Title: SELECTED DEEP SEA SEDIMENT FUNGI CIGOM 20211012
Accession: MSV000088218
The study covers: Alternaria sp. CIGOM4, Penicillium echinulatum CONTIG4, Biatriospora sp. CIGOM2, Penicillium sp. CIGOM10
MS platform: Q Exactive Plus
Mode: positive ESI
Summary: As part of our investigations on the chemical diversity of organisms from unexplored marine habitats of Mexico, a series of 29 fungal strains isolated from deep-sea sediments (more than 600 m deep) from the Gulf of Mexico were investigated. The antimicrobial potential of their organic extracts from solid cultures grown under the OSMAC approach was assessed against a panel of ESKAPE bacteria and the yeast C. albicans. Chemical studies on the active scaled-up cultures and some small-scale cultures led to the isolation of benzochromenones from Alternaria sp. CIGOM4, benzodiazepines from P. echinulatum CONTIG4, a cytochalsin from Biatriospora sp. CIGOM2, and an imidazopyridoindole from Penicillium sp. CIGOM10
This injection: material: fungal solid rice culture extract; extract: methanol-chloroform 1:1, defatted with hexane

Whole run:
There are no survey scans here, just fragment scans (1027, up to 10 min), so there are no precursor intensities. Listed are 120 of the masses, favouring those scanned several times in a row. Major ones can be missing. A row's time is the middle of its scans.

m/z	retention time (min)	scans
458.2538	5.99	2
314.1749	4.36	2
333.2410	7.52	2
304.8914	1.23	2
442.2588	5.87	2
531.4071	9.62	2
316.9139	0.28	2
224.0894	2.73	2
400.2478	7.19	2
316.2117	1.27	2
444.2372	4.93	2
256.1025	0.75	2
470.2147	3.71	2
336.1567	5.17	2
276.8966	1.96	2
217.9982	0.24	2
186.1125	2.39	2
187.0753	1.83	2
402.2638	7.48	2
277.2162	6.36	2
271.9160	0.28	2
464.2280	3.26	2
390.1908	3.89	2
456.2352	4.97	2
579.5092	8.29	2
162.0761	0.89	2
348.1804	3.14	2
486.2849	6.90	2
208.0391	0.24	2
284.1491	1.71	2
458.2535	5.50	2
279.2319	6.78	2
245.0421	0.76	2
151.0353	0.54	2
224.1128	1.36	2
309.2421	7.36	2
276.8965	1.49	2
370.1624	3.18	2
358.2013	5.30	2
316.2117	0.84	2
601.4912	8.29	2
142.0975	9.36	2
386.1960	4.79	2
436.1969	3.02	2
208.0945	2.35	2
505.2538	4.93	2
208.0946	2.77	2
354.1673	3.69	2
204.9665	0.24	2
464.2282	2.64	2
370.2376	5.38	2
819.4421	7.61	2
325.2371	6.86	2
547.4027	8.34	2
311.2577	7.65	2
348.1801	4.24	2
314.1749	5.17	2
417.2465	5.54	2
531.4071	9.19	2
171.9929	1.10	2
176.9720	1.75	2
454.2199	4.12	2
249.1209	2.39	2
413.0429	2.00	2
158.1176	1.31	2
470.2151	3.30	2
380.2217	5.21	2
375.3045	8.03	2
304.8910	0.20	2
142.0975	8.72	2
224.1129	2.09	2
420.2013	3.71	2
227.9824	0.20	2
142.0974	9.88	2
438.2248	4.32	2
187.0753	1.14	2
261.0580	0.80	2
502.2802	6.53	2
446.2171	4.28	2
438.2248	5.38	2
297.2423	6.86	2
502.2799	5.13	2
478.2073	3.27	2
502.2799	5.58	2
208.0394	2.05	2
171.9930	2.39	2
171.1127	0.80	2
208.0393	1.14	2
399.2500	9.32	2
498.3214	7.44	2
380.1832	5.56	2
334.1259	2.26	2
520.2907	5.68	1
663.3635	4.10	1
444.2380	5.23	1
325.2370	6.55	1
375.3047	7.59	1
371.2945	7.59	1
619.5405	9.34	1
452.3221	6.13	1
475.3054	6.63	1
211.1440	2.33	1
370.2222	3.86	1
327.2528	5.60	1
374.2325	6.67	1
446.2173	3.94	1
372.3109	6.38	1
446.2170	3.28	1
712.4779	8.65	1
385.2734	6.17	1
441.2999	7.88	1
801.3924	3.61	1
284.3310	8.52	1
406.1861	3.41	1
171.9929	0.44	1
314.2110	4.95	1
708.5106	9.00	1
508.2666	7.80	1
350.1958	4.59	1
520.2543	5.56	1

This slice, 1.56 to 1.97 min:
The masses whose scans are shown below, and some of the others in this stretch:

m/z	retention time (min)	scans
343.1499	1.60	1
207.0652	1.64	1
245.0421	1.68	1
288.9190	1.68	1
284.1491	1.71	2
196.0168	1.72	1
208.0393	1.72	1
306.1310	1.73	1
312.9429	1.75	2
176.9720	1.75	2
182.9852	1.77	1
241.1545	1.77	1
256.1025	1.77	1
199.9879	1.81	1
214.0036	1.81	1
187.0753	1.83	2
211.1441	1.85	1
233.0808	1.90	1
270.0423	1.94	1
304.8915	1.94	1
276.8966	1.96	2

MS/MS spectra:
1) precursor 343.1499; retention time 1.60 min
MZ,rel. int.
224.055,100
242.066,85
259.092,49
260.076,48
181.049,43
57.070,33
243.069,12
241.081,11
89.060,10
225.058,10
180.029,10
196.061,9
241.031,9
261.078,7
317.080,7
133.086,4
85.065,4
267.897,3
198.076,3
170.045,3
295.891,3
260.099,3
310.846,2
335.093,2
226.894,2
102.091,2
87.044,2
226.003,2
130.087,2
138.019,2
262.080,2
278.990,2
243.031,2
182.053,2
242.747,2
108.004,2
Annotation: Ion formula probably C15H23N2O7+.
Peaks: 57.070: C4H9+; 89.060: C4H9O2+; 180.029: C8H6NO4+; 181.049: C9H9O4+; 196.061: C9H10NO4+; 224.055: C10H10NO5+; 241.081: C10H13N2O5+; 242.066: C10H12NO6+; 259.092: C10H15N2O6+ loss of C5H8O; 260.076: C10H14NO7+ loss of C5H9N

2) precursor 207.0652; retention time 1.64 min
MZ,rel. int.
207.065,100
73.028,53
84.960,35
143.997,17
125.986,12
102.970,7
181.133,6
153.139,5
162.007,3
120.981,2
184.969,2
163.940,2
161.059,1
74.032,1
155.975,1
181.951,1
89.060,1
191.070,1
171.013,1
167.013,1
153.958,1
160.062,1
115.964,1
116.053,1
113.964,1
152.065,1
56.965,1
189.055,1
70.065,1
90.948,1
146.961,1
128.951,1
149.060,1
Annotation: Ion formula probably C11H11O4+. This spectrum alone may not be enough to confirm it.

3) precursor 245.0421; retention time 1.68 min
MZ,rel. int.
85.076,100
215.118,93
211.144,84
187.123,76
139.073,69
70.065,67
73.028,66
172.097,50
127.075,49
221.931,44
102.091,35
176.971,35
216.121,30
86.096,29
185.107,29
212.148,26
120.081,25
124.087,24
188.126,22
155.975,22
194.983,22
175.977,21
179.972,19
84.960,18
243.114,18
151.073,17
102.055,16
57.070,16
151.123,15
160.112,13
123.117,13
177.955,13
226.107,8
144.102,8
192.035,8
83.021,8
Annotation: Fragments with one fitting formula: 124.087 C6H10N3+, 102.055 C4H8NO2+, 85.076 C4H9N2+, 73.028 C3H5O2+, 70.065 C4H8N+, 57.070 C4H9+. Possible markers: 70.065 (proline immonium).

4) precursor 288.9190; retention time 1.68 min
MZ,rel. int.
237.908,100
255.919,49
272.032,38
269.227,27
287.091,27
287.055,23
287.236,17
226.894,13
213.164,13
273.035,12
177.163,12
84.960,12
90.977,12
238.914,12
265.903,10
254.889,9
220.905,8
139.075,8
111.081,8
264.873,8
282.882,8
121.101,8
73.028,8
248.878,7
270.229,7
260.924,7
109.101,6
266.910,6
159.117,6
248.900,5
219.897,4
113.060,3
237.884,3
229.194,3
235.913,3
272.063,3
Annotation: Likely inorganic or metal-containing ion.

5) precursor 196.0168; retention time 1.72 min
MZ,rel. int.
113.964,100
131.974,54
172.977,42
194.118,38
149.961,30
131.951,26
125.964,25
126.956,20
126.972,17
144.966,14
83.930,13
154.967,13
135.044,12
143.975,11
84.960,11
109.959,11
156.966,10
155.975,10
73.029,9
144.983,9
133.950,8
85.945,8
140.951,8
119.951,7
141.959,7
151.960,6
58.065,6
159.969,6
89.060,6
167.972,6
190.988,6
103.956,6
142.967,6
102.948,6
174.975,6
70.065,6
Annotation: Likely inorganic or metal-containing ion.

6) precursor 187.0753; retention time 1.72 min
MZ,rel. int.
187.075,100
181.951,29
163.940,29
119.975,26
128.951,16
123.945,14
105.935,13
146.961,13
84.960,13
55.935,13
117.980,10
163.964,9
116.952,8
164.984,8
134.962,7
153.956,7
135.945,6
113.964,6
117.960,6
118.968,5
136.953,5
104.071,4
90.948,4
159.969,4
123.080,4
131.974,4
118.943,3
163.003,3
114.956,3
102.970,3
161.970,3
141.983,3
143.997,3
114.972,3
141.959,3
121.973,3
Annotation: Likely inorganic or metal-containing ion.

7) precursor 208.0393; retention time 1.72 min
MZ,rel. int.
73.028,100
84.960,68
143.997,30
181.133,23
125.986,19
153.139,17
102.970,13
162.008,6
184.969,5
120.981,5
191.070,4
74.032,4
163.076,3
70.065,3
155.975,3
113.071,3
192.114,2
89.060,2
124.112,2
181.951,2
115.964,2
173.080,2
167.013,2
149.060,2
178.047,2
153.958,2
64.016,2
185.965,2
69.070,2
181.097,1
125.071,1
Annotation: Fragments with one fitting formula: 73.028 C3H5O2+.

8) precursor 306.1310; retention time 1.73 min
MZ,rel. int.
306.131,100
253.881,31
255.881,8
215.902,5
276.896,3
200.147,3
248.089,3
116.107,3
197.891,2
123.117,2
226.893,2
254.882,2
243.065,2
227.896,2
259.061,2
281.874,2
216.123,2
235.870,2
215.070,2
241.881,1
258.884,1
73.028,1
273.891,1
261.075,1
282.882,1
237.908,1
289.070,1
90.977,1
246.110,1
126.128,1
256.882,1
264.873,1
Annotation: Fragments with one fitting formula: 123.117 C9H15+, 116.107 C6H14NO+.

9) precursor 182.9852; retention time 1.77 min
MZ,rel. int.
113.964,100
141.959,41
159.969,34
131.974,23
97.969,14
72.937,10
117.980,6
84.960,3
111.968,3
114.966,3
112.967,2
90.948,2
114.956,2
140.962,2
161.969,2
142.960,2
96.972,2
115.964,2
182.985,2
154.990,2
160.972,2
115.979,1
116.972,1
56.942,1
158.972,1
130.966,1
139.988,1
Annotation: Likely inorganic or metal-containing ion.

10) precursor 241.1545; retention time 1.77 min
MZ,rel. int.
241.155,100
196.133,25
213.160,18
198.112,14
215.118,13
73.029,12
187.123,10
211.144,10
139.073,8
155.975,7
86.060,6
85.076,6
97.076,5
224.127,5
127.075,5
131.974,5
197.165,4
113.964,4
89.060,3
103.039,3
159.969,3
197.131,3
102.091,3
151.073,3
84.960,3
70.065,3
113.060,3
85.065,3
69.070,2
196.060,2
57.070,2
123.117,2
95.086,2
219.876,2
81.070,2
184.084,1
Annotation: Composition C12H21N2O3+; not identified further. This scan alone may not settle the call.
Peaks: 57.070: C4H9+; 69.070: C5H9+; 70.065: C4H8N+; 73.029: C3H5O2+; 81.070: C6H9+; 85.065: C5H9O+; 85.076: C4H9N2+; 86.060: C4H8NO+; 95.086: C7H11+; 97.076: C5H9N2+; 102.091: C5H12NO+; 103.039: C4H7O3+; 113.060: C6H9O2+; 123.117: C9H15+; 127.075: C7H11O2+; 187.123: C12H15N2+ loss of 3 H2O; 196.133: C11H18NO2+ loss of CH3NO; 197.165: C11H21N2O+ loss of CO2; 198.112: C10H16NO3+ loss of C2H5N; 211.144: C11H19N2O2+ loss of CH2O; 213.160: C11H21N2O2+ loss of CO; 224.127: C12H18NO3+ loss of NH3; 241.155: C12H21N2O3+ precursor

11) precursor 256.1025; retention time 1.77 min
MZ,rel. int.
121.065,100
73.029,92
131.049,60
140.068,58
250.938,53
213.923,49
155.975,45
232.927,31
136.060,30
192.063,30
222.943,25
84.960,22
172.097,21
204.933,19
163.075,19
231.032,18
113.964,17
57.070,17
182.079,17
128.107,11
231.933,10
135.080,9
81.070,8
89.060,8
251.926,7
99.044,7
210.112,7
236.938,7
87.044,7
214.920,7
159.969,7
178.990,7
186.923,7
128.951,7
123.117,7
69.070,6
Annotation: Ion formula probably C8H18NO8+.

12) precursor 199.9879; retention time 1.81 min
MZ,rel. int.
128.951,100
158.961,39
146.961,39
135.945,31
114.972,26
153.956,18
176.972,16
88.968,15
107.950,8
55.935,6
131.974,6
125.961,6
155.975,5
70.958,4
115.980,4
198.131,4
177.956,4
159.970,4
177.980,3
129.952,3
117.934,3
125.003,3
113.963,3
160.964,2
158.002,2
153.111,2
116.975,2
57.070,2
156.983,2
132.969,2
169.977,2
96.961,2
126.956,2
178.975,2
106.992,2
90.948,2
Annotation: Likely inorganic or metal-containing ion.

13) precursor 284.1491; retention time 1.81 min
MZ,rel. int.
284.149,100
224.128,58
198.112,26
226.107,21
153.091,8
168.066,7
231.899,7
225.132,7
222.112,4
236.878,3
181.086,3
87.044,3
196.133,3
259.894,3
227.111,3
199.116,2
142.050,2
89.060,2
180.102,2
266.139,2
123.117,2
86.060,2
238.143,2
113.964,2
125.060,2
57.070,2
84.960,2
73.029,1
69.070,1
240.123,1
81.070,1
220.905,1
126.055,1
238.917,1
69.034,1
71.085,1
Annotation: Composition C14H22NO5+; not identified further.
Peaks: 87.044: C4H7O2+; 89.060: C4H9O2+; 142.050: C6H8NO3+; 153.091: C9H13O2+; 168.066: C8H10NO3+; 180.102: C10H14NO2+; 181.086: C10H13O3+; 196.133: C11H18NO2+ loss of C3H4O3; 198.112: C10H16NO3+ loss of C4H6O2; 222.112: C12H16NO3+ loss of C2H6O2; 224.128: C12H18NO3+ loss of C2H4O2; 226.107: C11H16NO4+ loss of C3H6O; 266.139: C14H20NO4+ loss of H2O; 284.149: C14H22NO5+ precursor

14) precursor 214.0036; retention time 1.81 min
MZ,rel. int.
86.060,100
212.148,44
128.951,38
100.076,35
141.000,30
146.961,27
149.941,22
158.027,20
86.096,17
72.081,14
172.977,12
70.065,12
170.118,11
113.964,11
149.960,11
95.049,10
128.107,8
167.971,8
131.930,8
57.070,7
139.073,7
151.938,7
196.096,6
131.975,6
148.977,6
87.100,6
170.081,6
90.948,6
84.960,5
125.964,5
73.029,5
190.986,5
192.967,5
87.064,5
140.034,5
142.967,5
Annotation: Likely inorganic or metal-containing ion.

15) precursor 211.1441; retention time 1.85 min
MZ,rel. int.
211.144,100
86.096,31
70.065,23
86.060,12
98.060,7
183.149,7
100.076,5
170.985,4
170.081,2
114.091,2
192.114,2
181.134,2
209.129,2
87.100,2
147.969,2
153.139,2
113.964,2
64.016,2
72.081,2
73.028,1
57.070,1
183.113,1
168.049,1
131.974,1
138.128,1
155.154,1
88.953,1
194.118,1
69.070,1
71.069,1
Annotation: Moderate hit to Cyclo(proline-leucine), C1CCC2C(O)=NC(CC(C)C)C(=O)N12; C11H18N2O2 as [M+H]+. The formula is firmer than the structure.
Peaks: 70.065: C4H8N+; 86.096: C5H12N+; 98.060: C5H8NO+; 114.091: C6H12NO+ loss of C5H7NO; 138.128: C9H16N+ loss of C2H3NO2; 155.154: C9H19N2+ loss of C2O2; 183.149: C10H19N2O+ loss of CO; 211.144: C11H19N2O2+ precursor

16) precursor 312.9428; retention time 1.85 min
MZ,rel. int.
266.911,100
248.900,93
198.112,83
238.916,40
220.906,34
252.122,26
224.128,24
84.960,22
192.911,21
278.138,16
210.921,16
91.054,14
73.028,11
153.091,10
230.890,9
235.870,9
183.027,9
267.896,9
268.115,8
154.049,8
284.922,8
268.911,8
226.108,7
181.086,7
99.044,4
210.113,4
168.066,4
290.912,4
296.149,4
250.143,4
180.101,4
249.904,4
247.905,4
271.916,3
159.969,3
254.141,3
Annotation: Likely inorganic or metal-containing ion. This scan alone may not settle the call.

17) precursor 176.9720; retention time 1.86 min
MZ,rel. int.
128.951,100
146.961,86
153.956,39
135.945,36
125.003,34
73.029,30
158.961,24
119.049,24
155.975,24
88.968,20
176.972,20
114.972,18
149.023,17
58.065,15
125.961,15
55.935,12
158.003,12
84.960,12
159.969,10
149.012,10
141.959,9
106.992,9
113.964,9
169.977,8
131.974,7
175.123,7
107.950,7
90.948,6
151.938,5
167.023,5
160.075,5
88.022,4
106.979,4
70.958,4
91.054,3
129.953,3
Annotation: Likely inorganic or metal-containing ion.

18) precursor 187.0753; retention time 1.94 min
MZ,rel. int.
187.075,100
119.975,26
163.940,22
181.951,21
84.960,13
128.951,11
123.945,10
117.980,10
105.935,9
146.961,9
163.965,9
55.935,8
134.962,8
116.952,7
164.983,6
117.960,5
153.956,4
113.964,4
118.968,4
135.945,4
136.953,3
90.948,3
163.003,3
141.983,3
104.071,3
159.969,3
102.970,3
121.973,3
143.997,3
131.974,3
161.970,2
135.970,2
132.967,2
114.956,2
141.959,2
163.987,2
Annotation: Likely inorganic or metal-containing ion.

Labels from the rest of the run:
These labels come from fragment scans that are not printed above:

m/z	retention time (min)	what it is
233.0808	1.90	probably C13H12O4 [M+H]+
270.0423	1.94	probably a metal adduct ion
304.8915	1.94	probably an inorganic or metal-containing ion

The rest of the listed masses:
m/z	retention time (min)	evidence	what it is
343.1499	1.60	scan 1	tentatively C15H23N2O7+
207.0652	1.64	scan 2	tentatively C11H11O4+
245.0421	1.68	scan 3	unknown
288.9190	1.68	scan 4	probably an inorganic or metal-containing ion
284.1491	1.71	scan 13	C14H22NO5+
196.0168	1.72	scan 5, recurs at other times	probably an inorganic or metal-containing ion (perhaps background, or a peak's tail)
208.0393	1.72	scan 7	unknown
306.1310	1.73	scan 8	unknown
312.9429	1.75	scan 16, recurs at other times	probably an inorganic or metal-containing ion (perhaps background, or a peak's tail)
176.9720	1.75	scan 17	probably an inorganic or metal-containing ion
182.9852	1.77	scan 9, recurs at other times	probably an inorganic or metal-containing ion (perhaps background, or a peak's tail)
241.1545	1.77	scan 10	probably C12H21N2O3+
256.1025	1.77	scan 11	tentatively C8H18NO8+
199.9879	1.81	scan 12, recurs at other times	probably an inorganic or metal-containing ion (perhaps background, or a peak's tail)
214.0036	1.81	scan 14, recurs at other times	probably an inorganic or metal-containing ion (perhaps background, or a peak's tail)
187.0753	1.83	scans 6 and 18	probably an inorganic or metal-containing ion
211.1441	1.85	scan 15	tentatively Cyclo(proline-leucine) or an isomer, C11H18N2O2 [M+H]+
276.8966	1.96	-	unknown